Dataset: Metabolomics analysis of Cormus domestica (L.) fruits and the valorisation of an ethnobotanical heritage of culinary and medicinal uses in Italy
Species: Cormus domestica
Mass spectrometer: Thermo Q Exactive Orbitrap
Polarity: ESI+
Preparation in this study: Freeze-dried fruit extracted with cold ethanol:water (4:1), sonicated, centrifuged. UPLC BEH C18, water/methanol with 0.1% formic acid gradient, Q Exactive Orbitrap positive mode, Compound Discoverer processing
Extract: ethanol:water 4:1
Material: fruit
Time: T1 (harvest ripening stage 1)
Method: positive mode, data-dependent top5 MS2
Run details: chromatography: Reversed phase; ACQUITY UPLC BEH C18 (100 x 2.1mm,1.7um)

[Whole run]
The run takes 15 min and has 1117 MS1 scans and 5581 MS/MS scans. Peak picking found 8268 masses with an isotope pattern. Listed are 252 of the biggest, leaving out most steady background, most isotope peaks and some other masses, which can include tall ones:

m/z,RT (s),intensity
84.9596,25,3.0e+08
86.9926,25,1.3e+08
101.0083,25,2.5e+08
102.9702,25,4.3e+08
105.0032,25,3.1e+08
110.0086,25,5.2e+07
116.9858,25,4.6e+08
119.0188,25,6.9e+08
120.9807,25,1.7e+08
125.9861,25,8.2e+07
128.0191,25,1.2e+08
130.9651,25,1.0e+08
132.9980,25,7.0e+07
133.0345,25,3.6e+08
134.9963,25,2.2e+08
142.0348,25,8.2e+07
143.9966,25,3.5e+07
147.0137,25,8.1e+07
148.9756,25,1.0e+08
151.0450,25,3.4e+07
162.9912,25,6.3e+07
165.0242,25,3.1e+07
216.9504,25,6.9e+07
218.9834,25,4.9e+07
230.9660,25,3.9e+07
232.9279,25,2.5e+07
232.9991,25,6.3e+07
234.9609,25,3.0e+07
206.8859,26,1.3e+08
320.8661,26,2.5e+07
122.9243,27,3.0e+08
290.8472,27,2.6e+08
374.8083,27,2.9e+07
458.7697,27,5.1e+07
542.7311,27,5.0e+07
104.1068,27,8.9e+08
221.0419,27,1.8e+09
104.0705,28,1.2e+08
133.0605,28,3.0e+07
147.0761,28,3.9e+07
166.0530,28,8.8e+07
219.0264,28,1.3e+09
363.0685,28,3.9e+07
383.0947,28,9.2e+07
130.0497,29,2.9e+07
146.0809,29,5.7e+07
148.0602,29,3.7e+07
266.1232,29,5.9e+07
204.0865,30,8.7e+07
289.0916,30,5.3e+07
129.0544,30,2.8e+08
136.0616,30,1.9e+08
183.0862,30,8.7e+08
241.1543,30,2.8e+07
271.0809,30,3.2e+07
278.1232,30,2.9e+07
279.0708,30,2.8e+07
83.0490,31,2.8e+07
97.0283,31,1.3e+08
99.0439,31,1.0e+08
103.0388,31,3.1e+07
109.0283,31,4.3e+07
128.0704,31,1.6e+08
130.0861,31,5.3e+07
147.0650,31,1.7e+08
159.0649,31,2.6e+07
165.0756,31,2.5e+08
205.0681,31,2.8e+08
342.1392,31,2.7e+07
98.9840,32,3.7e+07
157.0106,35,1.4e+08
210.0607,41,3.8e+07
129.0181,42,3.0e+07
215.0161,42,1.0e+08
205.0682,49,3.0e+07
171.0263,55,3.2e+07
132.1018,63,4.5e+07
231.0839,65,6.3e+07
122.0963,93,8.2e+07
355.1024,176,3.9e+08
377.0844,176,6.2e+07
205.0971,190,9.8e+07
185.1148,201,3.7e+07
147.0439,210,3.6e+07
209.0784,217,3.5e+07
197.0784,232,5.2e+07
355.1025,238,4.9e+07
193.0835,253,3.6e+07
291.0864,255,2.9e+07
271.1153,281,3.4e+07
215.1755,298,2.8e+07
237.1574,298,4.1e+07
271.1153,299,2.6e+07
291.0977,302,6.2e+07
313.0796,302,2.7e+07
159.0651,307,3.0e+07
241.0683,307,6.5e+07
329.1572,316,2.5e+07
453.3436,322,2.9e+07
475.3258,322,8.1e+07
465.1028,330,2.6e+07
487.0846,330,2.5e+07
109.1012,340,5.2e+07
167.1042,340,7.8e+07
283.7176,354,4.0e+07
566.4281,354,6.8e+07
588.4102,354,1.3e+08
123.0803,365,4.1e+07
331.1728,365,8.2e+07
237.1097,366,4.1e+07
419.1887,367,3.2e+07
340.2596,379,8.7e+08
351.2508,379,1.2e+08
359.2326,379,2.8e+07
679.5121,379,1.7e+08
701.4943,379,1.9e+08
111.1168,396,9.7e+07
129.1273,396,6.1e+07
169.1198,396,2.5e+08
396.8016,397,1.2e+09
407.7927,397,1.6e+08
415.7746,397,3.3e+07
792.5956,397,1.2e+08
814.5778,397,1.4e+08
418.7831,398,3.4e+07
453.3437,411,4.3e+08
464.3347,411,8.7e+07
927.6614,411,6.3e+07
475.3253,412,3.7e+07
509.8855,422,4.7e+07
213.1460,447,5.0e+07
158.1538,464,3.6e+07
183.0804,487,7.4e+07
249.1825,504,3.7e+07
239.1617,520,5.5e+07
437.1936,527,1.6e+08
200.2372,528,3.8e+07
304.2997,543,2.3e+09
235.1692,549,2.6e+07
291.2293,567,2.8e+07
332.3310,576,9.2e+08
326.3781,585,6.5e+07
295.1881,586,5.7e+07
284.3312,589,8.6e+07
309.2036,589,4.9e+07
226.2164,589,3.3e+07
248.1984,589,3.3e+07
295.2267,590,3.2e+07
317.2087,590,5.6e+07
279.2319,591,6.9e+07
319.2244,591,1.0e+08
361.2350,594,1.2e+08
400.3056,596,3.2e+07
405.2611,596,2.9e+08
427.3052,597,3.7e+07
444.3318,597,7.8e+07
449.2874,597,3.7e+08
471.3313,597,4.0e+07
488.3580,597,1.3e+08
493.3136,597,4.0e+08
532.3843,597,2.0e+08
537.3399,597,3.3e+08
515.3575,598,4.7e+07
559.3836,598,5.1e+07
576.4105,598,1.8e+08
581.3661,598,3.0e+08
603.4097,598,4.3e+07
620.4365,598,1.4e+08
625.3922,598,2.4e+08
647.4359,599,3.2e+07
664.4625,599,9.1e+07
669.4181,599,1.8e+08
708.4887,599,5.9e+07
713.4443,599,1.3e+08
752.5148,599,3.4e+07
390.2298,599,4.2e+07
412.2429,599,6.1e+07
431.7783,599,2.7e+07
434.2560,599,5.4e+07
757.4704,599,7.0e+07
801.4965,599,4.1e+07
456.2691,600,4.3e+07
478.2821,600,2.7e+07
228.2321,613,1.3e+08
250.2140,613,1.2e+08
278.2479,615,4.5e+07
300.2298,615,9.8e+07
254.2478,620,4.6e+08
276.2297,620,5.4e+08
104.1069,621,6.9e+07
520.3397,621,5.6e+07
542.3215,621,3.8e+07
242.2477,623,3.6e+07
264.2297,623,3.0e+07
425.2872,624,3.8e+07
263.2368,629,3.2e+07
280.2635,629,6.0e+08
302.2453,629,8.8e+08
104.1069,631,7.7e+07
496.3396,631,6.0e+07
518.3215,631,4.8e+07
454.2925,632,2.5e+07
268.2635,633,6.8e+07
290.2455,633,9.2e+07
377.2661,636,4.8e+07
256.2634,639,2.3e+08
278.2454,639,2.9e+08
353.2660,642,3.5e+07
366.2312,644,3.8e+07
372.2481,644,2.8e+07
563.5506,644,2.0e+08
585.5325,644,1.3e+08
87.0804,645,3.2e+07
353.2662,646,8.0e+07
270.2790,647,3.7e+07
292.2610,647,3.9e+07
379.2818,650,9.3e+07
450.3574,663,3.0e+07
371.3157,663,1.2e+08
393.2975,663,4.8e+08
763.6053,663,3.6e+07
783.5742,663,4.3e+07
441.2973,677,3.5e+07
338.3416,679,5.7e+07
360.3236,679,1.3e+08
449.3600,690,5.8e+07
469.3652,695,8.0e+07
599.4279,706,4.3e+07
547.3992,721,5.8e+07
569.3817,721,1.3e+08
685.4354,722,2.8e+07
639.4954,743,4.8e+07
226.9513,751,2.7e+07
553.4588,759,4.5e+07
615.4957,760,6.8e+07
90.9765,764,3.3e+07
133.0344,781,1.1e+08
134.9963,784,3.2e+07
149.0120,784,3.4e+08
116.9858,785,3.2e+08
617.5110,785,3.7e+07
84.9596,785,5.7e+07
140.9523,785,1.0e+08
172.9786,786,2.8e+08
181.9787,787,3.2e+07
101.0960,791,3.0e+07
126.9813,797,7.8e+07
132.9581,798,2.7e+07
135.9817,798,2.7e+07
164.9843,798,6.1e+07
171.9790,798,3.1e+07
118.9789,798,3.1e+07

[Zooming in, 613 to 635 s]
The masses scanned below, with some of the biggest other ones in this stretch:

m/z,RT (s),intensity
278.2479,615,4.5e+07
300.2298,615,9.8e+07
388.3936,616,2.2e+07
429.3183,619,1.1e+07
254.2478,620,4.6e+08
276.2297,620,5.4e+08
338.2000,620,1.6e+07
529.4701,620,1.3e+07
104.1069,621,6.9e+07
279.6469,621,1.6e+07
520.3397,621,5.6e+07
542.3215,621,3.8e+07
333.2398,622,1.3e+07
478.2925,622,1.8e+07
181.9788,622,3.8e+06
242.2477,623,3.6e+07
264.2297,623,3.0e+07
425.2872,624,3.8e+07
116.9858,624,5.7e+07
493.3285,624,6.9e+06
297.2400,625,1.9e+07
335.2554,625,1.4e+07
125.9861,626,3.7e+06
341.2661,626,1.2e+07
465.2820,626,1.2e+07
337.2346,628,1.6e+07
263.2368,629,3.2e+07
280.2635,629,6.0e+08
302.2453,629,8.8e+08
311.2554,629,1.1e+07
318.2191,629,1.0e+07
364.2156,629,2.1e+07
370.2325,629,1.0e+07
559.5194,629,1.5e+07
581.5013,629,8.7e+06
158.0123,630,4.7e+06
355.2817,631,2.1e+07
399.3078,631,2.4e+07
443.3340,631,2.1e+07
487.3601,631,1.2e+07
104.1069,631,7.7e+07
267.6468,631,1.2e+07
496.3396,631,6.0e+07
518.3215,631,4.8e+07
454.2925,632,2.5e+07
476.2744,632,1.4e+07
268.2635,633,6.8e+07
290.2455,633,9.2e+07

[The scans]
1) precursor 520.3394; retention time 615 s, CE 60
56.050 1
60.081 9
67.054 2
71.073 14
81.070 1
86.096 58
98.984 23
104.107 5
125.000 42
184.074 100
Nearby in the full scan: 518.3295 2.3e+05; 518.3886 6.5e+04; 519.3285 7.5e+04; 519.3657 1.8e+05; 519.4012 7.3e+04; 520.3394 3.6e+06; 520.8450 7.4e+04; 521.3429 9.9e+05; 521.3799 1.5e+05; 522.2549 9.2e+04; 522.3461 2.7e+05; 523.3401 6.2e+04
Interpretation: [M+H]+ of LPC 18:2, C26H50NO7P (rule-based lipid annotation).
Annotated peaks:
  60.081 C3H10N+
  86.096 C5H12N+
  98.984 H4O4P+
  104.107 C5H14NO+
  125.000 C2H6O4P+
  184.074 C5H15NO4P+

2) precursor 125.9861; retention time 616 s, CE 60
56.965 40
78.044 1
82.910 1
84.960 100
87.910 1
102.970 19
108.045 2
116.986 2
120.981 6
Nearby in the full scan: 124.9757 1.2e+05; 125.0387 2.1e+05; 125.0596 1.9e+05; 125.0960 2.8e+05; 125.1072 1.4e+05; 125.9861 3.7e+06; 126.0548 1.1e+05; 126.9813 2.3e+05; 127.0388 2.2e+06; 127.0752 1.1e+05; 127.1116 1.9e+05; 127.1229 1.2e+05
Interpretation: Reads as calcium adduct ion (CaC3H4NO2+). Estimated probability 0.65.

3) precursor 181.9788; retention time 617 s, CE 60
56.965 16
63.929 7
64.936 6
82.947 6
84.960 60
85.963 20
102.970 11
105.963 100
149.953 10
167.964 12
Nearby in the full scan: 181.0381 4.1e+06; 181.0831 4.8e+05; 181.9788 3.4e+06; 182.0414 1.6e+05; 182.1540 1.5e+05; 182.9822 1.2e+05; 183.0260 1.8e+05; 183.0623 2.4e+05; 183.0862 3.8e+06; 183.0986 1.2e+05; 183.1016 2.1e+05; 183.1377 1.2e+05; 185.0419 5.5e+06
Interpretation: Reads as inorganic or metal-containing ion. Estimated probability 0.80.

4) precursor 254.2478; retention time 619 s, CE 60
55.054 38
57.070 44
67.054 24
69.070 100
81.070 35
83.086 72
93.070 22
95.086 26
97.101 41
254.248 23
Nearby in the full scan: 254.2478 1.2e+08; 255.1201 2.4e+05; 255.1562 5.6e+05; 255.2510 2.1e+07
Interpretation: The ion is C16H32NO+. Estimated probability 1.00.
Annotated peaks:
  55.054 C4H7+ (C12H25NO lost)
  57.070 C4H9+ (C12H23NO lost)
  67.054 C5H7+ (C11H25NO lost)
  69.070 C5H9+ (C11H23NO lost)
  81.070 C6H9+ (C10H23NO lost)
  83.086 C6H11+ (C10H21NO lost)
  93.070 C7H9+
  95.086 C7H11+ (C9H21NO lost)
  97.101 C7H13+ (C9H19NO lost)
  254.248 C16H32NO+ precursor

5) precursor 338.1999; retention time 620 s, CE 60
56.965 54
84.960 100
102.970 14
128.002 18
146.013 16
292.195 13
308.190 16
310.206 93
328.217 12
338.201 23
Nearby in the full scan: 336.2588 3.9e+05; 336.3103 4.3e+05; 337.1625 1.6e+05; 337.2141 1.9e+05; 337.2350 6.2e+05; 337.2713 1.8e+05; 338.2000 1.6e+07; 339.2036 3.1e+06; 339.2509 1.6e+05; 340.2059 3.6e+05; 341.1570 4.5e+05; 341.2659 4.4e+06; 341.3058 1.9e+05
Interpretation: Precursor loses CO to 310.206, CH2O to 308.190, CH2O2 to 292.195.

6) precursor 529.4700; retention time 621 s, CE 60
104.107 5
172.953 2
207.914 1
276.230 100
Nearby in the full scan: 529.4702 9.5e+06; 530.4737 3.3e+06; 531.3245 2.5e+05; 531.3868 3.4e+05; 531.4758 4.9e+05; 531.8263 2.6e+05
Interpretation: Elutes with scan 4, and together they fit one molecule, C16H31NO, as [M+H]+ there and [2M+Na]+ here. A weak lead: FA 16:1 amide, C16H31NO, [2M+Na]+. Another ion of the same compound would help confirm this. Estimated probability 0.60.
Annotated peaks:
  104.107 C5H14NO+
  276.230 C16H31NNaO+

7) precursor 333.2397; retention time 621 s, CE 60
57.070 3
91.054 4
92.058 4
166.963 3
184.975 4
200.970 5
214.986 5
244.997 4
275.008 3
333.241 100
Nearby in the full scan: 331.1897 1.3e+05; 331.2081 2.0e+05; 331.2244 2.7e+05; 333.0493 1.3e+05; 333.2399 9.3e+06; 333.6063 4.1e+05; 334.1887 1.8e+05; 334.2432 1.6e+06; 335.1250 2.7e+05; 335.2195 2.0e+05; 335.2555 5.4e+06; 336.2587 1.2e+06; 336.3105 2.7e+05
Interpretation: The ion is C19H34NaO3+. Another ion of the same compound would help confirm this.

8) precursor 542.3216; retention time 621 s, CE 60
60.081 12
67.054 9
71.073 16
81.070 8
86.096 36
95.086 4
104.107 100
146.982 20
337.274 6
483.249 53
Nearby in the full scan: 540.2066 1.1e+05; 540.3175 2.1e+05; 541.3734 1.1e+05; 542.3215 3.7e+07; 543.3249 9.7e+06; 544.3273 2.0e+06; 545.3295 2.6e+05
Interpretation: Elutes with scan 1, and the two masses fit one molecule, C26H50NO7P, as [M+H]+ there and [M+Na]+ here. So this ion is probably C26H50NNaO7P+.
Annotated peaks:
  60.081 C3H10N+
  67.054 C5H7+
  81.070 C6H9+
  86.096 C5H12N+
  95.086 C7H11+
  104.107 C5H14NO+
  146.982 C2H5NaO4P+
  337.274 C21H37O3+
  483.249 C23H41NaO7P+ (C3H9N lost)

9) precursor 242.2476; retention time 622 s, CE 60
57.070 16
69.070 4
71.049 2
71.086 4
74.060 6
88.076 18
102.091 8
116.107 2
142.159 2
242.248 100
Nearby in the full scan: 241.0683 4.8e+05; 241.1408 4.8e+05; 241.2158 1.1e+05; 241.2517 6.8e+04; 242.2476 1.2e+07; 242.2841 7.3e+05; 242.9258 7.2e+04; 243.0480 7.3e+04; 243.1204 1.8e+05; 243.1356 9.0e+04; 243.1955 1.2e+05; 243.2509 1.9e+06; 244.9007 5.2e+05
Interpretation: [M+H]+ of C15H31NO; a weak lead is Pentadecanamide, CCCCCCCCCCCCCCC(N)=O or something close to it. Estimated probability 0.53. Likely class: Fatty Acyls.
Annotated peaks:
  57.070 C4H9+ (C11H23NO lost)
  69.070 C5H9+ (C10H23NO lost)
  71.049 C4H7O+ (C11H25N lost)
  71.086 C5H11+ (C10H21NO lost)
  74.060 C3H8NO+ (C12H24 lost)
  88.076 C4H10NO+ (C11H22 lost)
  102.091 C5H12NO+ (C10H20 lost)
  116.107 C6H14NO+ (C9H18 lost)
  142.159 C9H20N+ (C6H12O lost)
  242.248 C15H32NO+ precursor
Ranked candidates for C15H31NO [M+H]+:
  Pentadecanamide, CCCCCCCCCCCCCCC(N)=O: 29%
  not listed: 71%

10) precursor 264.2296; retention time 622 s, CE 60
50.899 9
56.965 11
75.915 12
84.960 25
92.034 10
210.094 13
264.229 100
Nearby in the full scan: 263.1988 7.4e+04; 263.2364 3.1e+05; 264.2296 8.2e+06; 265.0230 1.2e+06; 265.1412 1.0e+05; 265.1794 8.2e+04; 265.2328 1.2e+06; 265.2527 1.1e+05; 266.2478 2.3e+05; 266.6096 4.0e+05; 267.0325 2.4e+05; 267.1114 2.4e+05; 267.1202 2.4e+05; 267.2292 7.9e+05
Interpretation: Appears at about the same time as scan 9, and together they fit one molecule, C15H31NO, as [M+H]+ there and [M+Na]+ here. So this ion is probably C15H31NNaO+.

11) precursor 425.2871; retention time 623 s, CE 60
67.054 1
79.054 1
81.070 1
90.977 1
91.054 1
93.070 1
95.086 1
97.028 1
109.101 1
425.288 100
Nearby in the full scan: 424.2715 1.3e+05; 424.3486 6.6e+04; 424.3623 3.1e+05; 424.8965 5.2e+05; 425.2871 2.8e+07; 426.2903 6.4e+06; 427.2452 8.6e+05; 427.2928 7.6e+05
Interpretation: Best ion formula, uncertain: C22H42NaO6+. Estimated probability 0.76.
Annotated peaks:
  67.054 C5H7+
  79.054 C6H7+
  81.070 C6H9+
  91.054 C7H7+
  93.070 C7H9+
  95.086 C7H11+
  97.028 C5H5O2+
  109.101 C8H13+
  425.288 C22H42NaO6+ precursor

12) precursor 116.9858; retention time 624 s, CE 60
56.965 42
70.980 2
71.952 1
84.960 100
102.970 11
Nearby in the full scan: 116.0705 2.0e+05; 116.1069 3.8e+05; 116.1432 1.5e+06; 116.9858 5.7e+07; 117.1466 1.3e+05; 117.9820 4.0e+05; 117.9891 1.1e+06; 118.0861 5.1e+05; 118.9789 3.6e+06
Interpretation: Reads as inorganic or metal-containing ion. Estimated probability 0.80.

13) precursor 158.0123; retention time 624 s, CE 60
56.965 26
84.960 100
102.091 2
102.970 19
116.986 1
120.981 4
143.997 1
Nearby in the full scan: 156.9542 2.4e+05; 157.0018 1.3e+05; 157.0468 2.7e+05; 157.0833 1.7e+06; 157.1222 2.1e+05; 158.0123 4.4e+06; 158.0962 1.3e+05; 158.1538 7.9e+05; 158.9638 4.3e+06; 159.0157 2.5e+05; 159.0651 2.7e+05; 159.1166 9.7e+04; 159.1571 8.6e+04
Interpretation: Reads as calcium adduct ion (CaC4H8NO3+). Estimated probability 0.67.

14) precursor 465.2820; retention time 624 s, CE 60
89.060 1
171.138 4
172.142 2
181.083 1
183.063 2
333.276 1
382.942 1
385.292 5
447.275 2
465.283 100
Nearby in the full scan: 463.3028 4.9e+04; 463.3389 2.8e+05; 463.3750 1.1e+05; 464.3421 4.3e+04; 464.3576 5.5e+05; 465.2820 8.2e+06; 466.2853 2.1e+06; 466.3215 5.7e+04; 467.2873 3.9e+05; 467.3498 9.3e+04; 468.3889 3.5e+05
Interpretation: Likely formula C24H42O7 ([M+Na]+, ion C24H42NaO7+).

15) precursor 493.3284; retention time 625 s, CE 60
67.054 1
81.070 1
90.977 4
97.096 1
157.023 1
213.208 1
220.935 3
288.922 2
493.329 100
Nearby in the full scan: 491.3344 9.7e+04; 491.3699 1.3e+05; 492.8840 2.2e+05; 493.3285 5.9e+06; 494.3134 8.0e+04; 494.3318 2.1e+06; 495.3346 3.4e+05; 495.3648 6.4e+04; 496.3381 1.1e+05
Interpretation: By mass alone: 81.070 C6H9+, 67.054 C5H7+.

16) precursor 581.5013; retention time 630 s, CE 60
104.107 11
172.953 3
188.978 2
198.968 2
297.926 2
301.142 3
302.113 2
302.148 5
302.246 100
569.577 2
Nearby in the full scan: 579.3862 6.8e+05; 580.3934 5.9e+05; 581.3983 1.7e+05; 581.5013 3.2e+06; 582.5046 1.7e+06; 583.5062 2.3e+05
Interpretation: A weak lead: FA 18:2 amide, C18H33NO, [2M+Na]+. Another ion of the same compound would help confirm this. Estimated probability 0.62.
Annotated peaks:
  104.107 C5H14NO+
  302.246 C18H33NNaO+

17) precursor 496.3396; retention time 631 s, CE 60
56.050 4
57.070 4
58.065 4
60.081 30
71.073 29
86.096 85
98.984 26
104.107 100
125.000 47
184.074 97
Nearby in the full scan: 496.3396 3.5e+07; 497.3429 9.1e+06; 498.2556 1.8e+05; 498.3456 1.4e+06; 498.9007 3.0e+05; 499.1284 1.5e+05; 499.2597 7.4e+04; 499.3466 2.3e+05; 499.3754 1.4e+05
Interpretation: Lipid: LPC 16:0 (C24H50NO7P, [M+H]+).
Annotated peaks:
  57.070 C4H9+
  60.081 C3H10N+
  86.096 C5H12N+
  98.984 H4O4P+
  104.107 C5H14NO+
  125.000 C2H6O4P+
  184.074 C5H15NO4P+

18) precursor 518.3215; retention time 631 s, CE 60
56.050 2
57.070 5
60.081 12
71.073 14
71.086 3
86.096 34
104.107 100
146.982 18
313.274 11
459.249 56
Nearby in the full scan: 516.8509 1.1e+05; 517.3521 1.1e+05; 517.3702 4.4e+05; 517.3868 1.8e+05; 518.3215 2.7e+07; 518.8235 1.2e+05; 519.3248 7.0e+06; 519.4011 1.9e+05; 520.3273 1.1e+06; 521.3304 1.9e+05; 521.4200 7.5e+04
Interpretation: Elutes with scan 17, and together they fit one molecule, C24H50NO7P, as [M+H]+ there and [M+Na]+ here. Lipid LPC 16:0 (C24H50NO7P, [M+Na]+), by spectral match. Branching and the place of the chain on the backbone are not determined. Class: lysophosphatidylcholine.
Annotated peaks:
  86.096 C5H12N+
  104.107 C5H14NO+
  146.982 C2H5NaO4P+
  313.274 C19H37O3+
  459.249 C21H41NaO7P+ (C3H9N lost)

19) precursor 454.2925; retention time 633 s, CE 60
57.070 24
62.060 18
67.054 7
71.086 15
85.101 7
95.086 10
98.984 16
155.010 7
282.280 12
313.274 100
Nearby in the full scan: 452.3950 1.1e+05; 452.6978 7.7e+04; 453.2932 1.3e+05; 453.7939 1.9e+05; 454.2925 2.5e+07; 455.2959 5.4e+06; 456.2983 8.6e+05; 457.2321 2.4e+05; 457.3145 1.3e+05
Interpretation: Lipid: LPE 16:0 (C21H44NO7P, [M+H]+).
Annotated peaks:
  57.070 C4H9+
  62.060 C2H8NO+
  67.054 C5H7+
  71.086 C5H11+
  85.101 C6H13+
  95.086 C7H11+
  98.984 H4O4P+
  155.010 C3H8O5P+
  282.280 C18H36NO+ (C3H9O6P lost)
  313.274 C19H37O3+ (C2H8NO4P lost)

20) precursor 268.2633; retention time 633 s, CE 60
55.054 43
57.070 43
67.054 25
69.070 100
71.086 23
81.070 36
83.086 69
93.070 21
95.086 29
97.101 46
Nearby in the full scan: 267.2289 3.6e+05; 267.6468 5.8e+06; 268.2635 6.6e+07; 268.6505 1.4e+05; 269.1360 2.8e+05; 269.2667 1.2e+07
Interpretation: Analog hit: FA 18:1 amide | [M+H]+ | delta -14.0157 | -CH2. Ion C17H34NO+, neutral C17H33NO. Most simply one CH2 fewer (demethylated form or lower homolog), position undetermined.
Annotated peaks:
  55.054 C4H7+
  57.070 C4H9+
  67.054 C5H7+
  69.070 C5H9+ (C12H25NO lost)
  71.086 C5H11+ (C12H23NO lost)
  81.070 C6H9+ (C11H25NO lost)
  83.086 C6H11+ (C11H23NO lost)
  93.070 C7H9+
  95.086 C7H11+ (C10H23NO lost)
  97.101 C7H13+ (C10H21NO lost)

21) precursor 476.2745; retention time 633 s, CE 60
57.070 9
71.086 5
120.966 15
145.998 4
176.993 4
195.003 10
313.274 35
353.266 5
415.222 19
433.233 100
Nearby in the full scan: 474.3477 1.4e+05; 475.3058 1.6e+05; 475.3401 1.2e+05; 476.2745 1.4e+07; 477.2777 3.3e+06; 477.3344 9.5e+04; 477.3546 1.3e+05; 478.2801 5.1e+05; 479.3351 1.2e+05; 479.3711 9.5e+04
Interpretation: Appears at about the same time as scan 19, and the two masses fit one molecule, C21H44NO7P, as [M+H]+ there and [M+Na]+ here. Lipid LPE 16:0 (C21H44NO7P, [M+Na]+), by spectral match. (lysophosphatidylethanolamine).
Annotated peaks:
  57.070 C4H9+
  71.086 C5H11+
  145.998 C2H6NNaO3P+
  176.993 C3H7NaO5P+
  195.003 C3H9NaO6P+
  313.274 C19H37O3+ (C2H7NNaO4P lost)
  353.266 C19H38NaO4+ (C2H6NO3P lost)
  415.222 C19H37NaO6P+ (C2H7NO lost)
  433.233 C19H39NaO7P+ (C2H5N lost)

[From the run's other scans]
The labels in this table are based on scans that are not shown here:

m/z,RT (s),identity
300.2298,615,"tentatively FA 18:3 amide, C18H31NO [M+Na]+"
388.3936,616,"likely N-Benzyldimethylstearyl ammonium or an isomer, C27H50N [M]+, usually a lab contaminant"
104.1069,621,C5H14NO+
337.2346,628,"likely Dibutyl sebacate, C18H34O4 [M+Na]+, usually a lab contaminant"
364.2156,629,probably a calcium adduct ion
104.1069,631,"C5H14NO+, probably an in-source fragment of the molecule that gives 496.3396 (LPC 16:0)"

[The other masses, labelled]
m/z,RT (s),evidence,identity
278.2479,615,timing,probably [M+H]+ of the molecule that gives 300.2298 (tentatively FA 18:3 amide)
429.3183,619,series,"likely a PEG-type polymer or detergent, one of a series 44.026 Da apart in neutral mass"
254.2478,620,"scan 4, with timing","probably [M+H]+ of the molecule that gives 529.4701 (tentatively FA 16:1 amide), usually a lab contaminant"
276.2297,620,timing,"probably [M+Na]+ of the molecule that gives 529.4701 (tentatively FA 16:1 amide), usually a lab contaminant"
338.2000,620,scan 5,unknown
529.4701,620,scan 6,"tentatively FA 16:1 amide, C16H31NO [2M+Na]+, usually a lab contaminant"
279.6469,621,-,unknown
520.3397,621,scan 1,"LPC 18:2, C26H50NO7P [M+H]+"
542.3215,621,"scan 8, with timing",probably [M+Na]+ of the molecule that gives 520.3397 (LPC 18:2)
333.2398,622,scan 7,probably C19H34NaO3+
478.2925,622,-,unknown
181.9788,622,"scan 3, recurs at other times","probably an inorganic or metal-containing ion (perhaps background, or a peak's tail)"
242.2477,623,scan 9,"tentatively Pentadecanamide or an isomer, C15H31NO [M+H]+"
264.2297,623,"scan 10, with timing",probably [M+Na]+ of the molecule that gives 242.2477 (tentatively Pentadecanamide or an isomer)
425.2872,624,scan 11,tentatively C22H42NaO6+
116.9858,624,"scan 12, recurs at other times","probably an inorganic or metal-containing ion (perhaps background, or a peak's tail)"
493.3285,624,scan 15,unknown
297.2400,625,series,"likely a PEG-type polymer or detergent, one of a series 44.026 Da apart in neutral mass"
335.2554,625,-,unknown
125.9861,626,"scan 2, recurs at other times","probably a calcium adduct ion (perhaps background, or a peak's tail)"
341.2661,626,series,"likely a PEG-type polymer or detergent, one of a series 44.026 Da apart in neutral mass"
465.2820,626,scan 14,probably C24H42O7 [M+Na]+
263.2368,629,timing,probably [M+H-NH3]+ of the molecule that gives 581.5013 (tentatively FA 18:2 amide)
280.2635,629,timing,probably [M+H]+ of the molecule that gives 581.5013 (tentatively FA 18:2 amide)
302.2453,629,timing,probably [M+Na]+ of the molecule that gives 581.5013 (tentatively FA 18:2 amide)
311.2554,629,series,"likely a PEG-type polymer or detergent, one of a series 44.026 Da apart in neutral mass"
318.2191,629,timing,probably [M+K]+ of the molecule that gives 581.5013 (tentatively FA 18:2 amide)
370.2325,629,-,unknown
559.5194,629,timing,probably [2M+H]+ of the molecule that gives 581.5013 (tentatively FA 18:2 amide)
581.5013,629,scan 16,"tentatively FA 18:2 amide, C18H33NO [2M+Na]+"
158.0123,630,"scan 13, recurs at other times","probably a calcium adduct ion (perhaps background, or a peak's tail)"
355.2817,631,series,"likely a PEG-type polymer or detergent, one of a series 44.026 Da apart in neutral mass"
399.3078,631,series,"likely a PEG-type polymer or detergent, one of a series 44.026 Da apart in neutral mass"
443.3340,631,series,"likely a PEG-type polymer or detergent, one of a series 44.026 Da apart in neutral mass"
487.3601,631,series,"likely a PEG-type polymer or detergent, one of a series 44.026 Da apart in neutral mass"
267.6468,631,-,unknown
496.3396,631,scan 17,"LPC 16:0, C24H50NO7P [M+H]+"
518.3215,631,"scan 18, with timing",probably [M+Na]+ of the molecule that gives 496.3396 (LPC 16:0)
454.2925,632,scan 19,"LPE 16:0, C21H44NO7P [M+H]+"
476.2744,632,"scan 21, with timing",probably [M+Na]+ of the molecule that gives 454.2925 (LPE 16:0)
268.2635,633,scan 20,probably C17H33NO [M+H]+
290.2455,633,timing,probably [M+Na]+ of the molecule that gives 268.2635 (C17H33NO)

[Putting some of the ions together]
- At 615 s, 2 masses probably come from one molecule, tentatively FA 18:3 amide (C18H31NO): 300.2298 [M+Na]+ and 278.2479 [M+H]+.
- At 620 s, 3 masses probably come from one molecule, tentatively FA 16:1 amide (C16H31NO), usually a lab contaminant: 529.4701 [2M+Na]+, 254.2478 [M+H]+ and 276.2297 [M+Na]+.
- At 621 s, 2 masses probably come from one molecule, LPC 18:2 (C26H50NO7P): 520.3397 [M+H]+ and 542.3215 [M+Na]+.
- At 623 s, 2 masses probably come from one molecule, tentatively Pentadecanamide or an isomer (C15H31NO): 242.2477 [M+H]+ and 264.2297 [M+Na]+.
- At 629 s, 6 masses probably come from one molecule, tentatively FA 18:2 amide (C18H33NO): 581.5013 [2M+Na]+, 280.2635 [M+H]+, 302.2453 [M+Na]+, 318.2191 [M+K]+, 559.5194 [2M+H]+ and 263.2368 [M+H-NH3]+.
- At 631 s, 3 masses probably come from one molecule, LPC 16:0 (C24H50NO7P): 496.3396 [M+H]+, 518.3215 [M+Na]+ and 104.1069 fragment.
- At 632 s, 2 masses probably come from one molecule, LPE 16:0 (C21H44NO7P): 454.2925 [M+H]+ and 476.2744 [M+Na]+.
- At 633 s, 2 masses probably come from one molecule, C17H33NO: 268.2635 [M+H]+ and 290.2455 [M+Na]+.